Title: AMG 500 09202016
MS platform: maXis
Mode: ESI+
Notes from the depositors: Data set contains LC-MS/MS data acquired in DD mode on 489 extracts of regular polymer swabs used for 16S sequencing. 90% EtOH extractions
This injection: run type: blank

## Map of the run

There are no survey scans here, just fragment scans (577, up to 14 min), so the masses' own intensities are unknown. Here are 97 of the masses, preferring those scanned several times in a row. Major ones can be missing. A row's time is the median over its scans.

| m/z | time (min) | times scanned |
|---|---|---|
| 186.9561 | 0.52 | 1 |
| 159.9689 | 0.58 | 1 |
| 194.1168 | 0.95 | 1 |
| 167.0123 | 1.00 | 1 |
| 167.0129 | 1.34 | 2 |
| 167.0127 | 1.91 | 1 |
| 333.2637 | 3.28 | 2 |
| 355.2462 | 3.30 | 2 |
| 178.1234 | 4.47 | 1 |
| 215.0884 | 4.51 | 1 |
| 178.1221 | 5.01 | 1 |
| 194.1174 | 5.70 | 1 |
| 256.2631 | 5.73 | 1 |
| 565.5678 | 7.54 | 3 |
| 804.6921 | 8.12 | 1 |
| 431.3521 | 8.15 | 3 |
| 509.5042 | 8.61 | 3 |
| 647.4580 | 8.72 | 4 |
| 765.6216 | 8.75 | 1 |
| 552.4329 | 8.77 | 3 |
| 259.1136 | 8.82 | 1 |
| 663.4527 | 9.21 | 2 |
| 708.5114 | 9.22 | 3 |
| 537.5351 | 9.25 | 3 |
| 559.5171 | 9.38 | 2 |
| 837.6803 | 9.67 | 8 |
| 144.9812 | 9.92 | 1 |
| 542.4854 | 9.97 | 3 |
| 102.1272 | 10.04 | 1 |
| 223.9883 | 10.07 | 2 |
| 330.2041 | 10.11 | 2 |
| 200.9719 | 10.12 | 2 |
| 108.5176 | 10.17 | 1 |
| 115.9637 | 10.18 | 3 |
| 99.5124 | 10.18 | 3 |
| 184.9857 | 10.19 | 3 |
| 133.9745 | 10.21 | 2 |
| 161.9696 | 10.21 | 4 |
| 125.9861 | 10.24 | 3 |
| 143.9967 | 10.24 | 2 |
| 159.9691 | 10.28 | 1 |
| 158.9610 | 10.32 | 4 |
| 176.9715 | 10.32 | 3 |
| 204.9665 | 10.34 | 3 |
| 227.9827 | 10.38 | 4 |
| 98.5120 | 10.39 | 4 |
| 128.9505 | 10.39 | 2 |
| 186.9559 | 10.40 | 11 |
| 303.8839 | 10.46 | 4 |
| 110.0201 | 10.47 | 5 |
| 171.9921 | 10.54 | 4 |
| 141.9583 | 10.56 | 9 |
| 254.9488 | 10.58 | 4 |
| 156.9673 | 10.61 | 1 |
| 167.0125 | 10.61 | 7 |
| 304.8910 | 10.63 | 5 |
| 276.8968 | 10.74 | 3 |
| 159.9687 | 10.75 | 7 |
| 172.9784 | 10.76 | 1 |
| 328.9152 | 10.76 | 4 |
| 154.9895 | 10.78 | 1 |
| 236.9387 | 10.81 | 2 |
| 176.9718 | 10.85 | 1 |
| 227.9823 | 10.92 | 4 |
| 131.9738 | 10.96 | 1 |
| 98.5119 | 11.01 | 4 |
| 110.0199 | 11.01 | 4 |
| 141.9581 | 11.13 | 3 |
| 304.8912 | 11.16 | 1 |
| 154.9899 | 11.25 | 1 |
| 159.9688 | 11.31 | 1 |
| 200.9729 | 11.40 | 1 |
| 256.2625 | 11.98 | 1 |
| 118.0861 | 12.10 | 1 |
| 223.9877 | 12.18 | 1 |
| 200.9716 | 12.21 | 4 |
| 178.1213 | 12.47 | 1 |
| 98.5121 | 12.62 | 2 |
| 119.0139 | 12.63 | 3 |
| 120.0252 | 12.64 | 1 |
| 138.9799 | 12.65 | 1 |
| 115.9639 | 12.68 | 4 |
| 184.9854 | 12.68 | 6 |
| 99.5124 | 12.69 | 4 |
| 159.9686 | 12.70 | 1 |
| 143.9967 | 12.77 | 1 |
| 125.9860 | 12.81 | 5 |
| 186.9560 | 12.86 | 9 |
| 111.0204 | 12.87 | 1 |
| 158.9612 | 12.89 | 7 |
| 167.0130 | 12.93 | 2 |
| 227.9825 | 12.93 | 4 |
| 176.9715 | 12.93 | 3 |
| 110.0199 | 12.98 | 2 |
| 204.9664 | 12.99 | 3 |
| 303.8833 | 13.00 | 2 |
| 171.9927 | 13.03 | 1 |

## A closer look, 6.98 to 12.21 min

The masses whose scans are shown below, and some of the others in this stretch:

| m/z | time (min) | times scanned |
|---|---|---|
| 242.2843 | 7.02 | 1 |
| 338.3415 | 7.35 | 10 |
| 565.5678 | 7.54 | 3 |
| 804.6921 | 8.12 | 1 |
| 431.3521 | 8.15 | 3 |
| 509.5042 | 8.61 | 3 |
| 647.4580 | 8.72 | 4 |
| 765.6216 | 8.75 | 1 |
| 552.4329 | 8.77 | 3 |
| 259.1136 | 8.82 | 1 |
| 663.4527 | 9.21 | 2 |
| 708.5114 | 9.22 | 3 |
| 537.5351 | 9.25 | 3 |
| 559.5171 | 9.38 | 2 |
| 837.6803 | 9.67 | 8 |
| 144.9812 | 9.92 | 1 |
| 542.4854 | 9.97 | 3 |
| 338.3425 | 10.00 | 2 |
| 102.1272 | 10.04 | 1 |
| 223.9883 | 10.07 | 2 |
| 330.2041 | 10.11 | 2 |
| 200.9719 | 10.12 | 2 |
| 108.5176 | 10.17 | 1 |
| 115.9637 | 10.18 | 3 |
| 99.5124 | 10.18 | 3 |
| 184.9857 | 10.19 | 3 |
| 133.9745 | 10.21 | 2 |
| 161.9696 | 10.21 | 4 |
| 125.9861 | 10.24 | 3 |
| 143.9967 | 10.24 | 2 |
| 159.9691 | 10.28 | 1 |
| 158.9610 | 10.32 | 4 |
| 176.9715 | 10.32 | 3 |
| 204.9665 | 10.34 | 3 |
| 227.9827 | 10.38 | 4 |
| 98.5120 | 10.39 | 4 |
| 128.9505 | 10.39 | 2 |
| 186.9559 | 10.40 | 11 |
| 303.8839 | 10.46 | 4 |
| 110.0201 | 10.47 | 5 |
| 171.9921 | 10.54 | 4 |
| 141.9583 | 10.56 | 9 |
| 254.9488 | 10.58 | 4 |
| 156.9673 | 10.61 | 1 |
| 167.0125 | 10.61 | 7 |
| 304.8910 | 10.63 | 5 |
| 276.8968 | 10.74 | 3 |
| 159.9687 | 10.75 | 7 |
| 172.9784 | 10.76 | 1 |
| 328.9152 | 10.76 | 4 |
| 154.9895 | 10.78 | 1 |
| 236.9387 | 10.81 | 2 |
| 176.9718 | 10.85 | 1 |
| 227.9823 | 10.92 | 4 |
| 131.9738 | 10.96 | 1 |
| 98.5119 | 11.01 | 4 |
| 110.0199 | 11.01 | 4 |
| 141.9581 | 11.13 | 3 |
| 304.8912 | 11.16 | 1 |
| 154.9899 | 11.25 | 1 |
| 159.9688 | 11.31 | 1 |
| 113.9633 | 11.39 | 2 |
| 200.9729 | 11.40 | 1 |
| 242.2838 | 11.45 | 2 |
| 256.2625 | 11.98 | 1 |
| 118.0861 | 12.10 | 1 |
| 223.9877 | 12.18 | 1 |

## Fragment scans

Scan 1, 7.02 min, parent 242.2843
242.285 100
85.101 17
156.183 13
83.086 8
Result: Ion formula C16H36N+; adduct and structure open.
Assigned peaks: m/z 242.285 precursor; m/z 85.101 C6H13+; m/z 83.086 C6H11+

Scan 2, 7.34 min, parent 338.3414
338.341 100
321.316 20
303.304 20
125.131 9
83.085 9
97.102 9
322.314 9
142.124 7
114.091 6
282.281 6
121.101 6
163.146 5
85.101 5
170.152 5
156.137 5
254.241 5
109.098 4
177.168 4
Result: Ion C22H44NO+, likely [M+H]+ of C22H43NO; structure open. Likely class: Fatty Acyls.
Assigned peaks: m/z 338.341 precursor; m/z 321.316 C22H41O+ loss of NH3; m/z 303.304 C22H39+ loss of H2O + NH3; m/z 125.131 C9H17+; m/z 121.101 C9H13+; m/z 114.091 C6H12NO+; m/z 97.102 C7H13+; m/z 85.101 C6H13+; m/z 83.085 C6H11+

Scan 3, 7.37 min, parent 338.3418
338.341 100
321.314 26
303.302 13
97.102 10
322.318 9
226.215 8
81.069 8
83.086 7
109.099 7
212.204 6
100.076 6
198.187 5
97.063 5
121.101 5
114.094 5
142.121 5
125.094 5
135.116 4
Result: Ion C22H44NO+, likely [M+H]+ of C22H43NO; structure open.
Assigned peaks: m/z 338.341 precursor; m/z 321.314 C22H41O+ loss of NH3; m/z 303.302 C22H39+ loss of H2O + NH3; m/z 226.215 C14H28NO+; m/z 142.121 C8H16NO+; m/z 135.116 C10H15+; m/z 121.101 C9H13+; m/z 100.076 C5H10NO+; m/z 97.102 C7H13+; m/z 83.086 C6H11+; m/z 81.069 C6H9+

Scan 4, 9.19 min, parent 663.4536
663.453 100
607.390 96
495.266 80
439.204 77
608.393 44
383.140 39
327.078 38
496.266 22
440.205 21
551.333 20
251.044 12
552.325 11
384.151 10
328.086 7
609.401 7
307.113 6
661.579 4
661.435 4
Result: [M+H]+ of Tris(2,4-di-tert-butylphenyl)phosphate (C42H63O4P); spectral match. CC(C)(C)c1ccc(OP(=O)(Oc2ccc(C(C)(C)C)cc2C(C)(C)C)Oc2ccc(C(C)(C)C)cc2C(C)(C)C)c(C(C)(C)C)c1 No standard was run, so an isomer is possible.
Assigned peaks: m/z 663.453 precursor; m/z 607.390 C38H56O4P+ loss of C4H8; m/z 495.266 C30H40O4P+; m/z 439.204 C26H32O4P+; m/z 383.140 C22H24O4P+; m/z 327.078 C18H16O4P+

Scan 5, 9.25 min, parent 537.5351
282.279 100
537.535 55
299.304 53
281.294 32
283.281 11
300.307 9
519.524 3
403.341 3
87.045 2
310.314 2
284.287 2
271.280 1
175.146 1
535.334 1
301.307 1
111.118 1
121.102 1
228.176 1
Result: [M+H]+ of C34H68N2O2; a weak lead is N-[2-(hexadecanoylamino)ethyl]hexadecanamide, CCCCCCCCCCCCCCCC(=O)NCCNC(=O)CCCCCCCCCCCCCCC or something close to it.
Assigned peaks: m/z 537.535 precursor; m/z 299.304 C18H39N2O+; m/z 282.279 C18H36NO+; m/z 281.294 C18H37N2+

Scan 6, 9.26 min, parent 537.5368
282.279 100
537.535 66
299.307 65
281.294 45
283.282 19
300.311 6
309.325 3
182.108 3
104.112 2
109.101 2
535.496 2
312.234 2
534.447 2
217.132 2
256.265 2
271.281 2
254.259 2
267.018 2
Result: [M+H]+ of C34H68N2O2; a weak lead is N-[2-(hexadecanoylamino)ethyl]hexadecanamide, CCCCCCCCCCCCCCCC(=O)NCCNC(=O)CCCCCCCCCCCCCCC or something close to it.
Assigned peaks: m/z 537.535 precursor; m/z 282.279 C18H36NO+; m/z 281.294 C18H37N2+

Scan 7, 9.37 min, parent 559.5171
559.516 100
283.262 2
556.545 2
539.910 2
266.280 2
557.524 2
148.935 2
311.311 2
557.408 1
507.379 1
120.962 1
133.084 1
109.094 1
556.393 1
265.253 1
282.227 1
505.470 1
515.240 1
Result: Ion formula C34H68N2NaO2+; adduct and structure open. Another ion of the same compound would help confirm this.

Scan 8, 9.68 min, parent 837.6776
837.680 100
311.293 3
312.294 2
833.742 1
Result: Best ion formula, uncertain: C48H94NaO9+.
Assigned peaks: m/z 837.680 precursor; m/z 311.293 C20H39O2+
Possible structures for C48H94O9 [M+Na]+ (probability): CCCCCCCCCCCCCCCCCC(=O)OCCOCCOCCOCCOCCOCCOC(=O)CCCCCCCCCCCCCCCCC, p=0.49; none of these, p=0.51

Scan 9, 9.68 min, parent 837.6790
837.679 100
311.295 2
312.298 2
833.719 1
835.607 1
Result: Best ion formula, uncertain: C48H94NaO9+.

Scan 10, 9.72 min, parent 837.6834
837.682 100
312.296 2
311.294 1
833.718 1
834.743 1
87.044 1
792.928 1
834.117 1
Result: Best ion formula, uncertain: C48H94NaO9+.

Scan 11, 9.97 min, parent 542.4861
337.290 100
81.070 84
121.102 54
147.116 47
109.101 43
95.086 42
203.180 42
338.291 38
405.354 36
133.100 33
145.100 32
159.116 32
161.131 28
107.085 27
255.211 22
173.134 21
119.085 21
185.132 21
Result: No confident formula. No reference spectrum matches.

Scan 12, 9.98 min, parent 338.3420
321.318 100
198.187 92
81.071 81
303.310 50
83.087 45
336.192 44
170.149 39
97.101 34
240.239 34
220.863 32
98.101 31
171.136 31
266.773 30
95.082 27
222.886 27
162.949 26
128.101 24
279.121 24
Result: No confident formula. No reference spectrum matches.

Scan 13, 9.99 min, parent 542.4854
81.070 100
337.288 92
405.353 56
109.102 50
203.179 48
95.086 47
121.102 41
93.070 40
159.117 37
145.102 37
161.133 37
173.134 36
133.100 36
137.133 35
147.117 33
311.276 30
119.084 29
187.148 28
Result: No confident formula. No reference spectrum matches.

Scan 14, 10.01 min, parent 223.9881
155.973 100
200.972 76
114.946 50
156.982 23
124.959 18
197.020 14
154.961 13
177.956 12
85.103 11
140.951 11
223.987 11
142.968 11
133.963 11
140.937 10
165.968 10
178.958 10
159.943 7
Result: Reads as inorganic or metal-containing ion. This scan alone may not settle the call.

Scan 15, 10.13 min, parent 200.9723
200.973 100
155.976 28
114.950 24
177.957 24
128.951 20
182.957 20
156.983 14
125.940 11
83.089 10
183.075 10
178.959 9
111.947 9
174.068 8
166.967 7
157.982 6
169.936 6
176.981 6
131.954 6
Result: Losses from the precursor: CO2 to 156.983, C2H5NO2 to 125.940. No confident formula. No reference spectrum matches.

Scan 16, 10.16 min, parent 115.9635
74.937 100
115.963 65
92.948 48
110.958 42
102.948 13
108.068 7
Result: Reads as inorganic or metal-containing ion.

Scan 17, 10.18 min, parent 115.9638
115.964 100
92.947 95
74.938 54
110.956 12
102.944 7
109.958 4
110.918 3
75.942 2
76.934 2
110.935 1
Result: Reads as inorganic or metal-containing ion.

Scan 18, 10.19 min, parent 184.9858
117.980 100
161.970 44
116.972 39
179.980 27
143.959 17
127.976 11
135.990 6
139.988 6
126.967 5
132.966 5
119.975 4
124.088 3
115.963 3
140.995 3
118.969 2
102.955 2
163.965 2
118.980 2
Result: Reads as inorganic or metal-containing ion.

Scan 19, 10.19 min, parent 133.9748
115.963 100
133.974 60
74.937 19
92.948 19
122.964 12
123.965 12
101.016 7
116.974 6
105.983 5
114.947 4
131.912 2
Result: Reads as inorganic or metal-containing ion.

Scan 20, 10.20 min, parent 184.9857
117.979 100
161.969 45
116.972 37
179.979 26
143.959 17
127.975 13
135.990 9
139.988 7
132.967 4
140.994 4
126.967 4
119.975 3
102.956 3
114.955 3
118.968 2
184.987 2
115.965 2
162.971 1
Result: Reads as inorganic or metal-containing ion.

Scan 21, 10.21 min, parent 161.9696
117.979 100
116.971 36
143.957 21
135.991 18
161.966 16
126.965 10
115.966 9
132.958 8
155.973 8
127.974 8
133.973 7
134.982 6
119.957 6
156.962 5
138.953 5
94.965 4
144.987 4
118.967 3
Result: Reads as inorganic or metal-containing ion.

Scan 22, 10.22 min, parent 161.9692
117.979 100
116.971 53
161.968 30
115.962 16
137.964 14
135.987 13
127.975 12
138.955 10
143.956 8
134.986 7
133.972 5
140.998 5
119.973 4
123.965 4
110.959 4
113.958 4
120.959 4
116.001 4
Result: Reads as inorganic or metal-containing ion.

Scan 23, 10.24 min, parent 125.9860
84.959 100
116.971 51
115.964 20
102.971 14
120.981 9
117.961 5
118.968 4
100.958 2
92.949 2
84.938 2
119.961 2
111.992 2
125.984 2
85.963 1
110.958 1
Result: Reads as inorganic or metal-containing ion.

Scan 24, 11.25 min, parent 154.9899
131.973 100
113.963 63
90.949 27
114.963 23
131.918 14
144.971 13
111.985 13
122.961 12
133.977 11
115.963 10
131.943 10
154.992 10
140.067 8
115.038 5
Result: Reads as inorganic or metal-containing ion.

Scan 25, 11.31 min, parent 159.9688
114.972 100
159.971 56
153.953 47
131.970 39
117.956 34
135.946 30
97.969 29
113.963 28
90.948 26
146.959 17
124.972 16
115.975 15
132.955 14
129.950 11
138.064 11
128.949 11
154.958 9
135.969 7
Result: Reads as inorganic or metal-containing ion.

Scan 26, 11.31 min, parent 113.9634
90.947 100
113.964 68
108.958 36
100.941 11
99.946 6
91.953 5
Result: Probably not a sample metabolite as such: iron adduct ion, FeC2H4NO+. This scan alone may not settle the call.

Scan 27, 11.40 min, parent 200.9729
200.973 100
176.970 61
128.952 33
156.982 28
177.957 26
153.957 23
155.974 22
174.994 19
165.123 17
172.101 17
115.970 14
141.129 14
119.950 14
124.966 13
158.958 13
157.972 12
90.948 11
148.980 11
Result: Losses from the precursor: CO2 to 156.982. No confident formula. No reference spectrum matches.

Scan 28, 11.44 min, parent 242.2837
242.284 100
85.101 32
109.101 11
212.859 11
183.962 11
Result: Ion formula C16H36N+; adduct and structure open.

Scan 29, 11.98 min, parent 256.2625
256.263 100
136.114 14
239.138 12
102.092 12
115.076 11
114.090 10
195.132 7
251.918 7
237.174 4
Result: Best ion formula, uncertain: C16H34NO+. This scan alone may not settle the call.

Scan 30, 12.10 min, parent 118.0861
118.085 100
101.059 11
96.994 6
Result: Ion formula C5H12NO2+; adduct and structure open. This scan alone may not settle the call.
Assigned peaks: m/z 118.085 precursor; m/z 101.059 C5H9O2+ loss of NH3

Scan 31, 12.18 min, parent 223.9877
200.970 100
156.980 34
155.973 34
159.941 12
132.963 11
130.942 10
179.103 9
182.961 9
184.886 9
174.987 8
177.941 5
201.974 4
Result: Reads as inorganic or metal-containing ion.

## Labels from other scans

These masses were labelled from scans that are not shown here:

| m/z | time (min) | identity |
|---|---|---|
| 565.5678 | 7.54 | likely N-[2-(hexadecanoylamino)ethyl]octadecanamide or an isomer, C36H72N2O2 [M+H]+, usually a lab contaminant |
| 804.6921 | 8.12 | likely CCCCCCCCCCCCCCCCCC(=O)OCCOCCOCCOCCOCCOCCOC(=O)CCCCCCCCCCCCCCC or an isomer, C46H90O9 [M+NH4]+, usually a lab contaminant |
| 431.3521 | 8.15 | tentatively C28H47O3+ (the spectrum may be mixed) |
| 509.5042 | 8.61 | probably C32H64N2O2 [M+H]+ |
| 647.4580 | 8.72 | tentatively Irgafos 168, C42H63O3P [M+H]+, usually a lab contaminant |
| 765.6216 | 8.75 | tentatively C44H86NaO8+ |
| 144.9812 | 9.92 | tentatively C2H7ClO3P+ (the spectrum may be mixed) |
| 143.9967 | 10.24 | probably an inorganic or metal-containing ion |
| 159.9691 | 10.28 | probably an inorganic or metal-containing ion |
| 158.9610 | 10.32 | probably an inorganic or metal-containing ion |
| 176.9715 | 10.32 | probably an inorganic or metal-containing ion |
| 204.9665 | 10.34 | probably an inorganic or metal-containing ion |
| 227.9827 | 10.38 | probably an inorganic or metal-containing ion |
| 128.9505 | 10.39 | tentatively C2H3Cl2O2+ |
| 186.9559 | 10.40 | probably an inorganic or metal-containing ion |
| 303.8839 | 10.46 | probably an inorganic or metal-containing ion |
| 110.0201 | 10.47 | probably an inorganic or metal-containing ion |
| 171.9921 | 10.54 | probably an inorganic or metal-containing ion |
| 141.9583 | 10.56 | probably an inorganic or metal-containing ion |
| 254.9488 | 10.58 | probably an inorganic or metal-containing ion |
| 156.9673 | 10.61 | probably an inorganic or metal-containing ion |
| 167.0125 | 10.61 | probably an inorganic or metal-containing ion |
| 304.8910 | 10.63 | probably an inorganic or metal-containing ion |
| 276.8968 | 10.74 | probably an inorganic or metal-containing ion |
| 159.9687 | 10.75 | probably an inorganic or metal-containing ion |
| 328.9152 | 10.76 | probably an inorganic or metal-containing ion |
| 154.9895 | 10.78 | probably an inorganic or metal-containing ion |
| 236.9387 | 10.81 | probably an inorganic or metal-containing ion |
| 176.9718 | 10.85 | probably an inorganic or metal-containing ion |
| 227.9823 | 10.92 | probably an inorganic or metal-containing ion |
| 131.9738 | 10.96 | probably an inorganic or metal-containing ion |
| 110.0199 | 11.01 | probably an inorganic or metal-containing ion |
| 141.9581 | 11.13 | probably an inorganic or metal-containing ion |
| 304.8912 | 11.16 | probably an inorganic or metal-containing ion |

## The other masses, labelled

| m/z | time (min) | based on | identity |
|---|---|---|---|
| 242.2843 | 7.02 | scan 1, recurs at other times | C16H36N+ (perhaps background, or a peak's tail) |
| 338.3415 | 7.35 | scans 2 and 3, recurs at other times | probably C22H43NO [M+H]+ (perhaps background, or a peak's tail) |
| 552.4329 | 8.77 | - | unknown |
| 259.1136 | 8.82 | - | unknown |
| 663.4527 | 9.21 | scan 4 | putatively Tris(2,4-di-tert-butylphenyl)phosphate, C42H63O4P [M+H]+, usually a lab contaminant |
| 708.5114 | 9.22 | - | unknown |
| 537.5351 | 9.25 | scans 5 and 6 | tentatively N-[2-(hexadecanoylamino)ethyl]hexadecanamide or an isomer, C34H68N2O2 [M+H]+, usually a lab contaminant |
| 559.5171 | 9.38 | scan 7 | probably C34H68N2NaO2+ |
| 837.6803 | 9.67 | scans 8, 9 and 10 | tentatively C48H94NaO9+ |
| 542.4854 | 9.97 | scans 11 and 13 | unknown |
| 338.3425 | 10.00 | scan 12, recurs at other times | unknown (perhaps background, or a peak's tail) |
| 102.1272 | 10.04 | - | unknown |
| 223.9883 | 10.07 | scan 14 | probably an inorganic or metal-containing ion |
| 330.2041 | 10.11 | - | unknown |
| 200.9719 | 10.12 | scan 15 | unknown |
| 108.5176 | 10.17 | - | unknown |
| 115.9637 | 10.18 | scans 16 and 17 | probably an inorganic or metal-containing ion |
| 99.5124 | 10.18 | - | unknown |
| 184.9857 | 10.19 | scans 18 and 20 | probably an inorganic or metal-containing ion |
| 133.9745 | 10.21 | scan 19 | probably an inorganic or metal-containing ion |
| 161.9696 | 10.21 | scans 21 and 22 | probably an inorganic or metal-containing ion |
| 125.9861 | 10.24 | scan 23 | probably an inorganic or metal-containing ion |
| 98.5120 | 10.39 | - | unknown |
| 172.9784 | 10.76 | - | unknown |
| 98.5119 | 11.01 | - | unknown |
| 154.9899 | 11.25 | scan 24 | probably an inorganic or metal-containing ion |
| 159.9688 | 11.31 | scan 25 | probably an inorganic or metal-containing ion |
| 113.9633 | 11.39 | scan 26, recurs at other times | probably an iron adduct ion (perhaps background, or a peak's tail) |
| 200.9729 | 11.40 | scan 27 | unknown |
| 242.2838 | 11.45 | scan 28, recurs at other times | probably C16H36N+ (perhaps background, or a peak's tail) |
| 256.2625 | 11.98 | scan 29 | tentatively C16H34NO+ |
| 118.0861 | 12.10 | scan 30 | probably C5H12NO2+ |
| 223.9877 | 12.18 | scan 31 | probably an inorganic or metal-containing ion |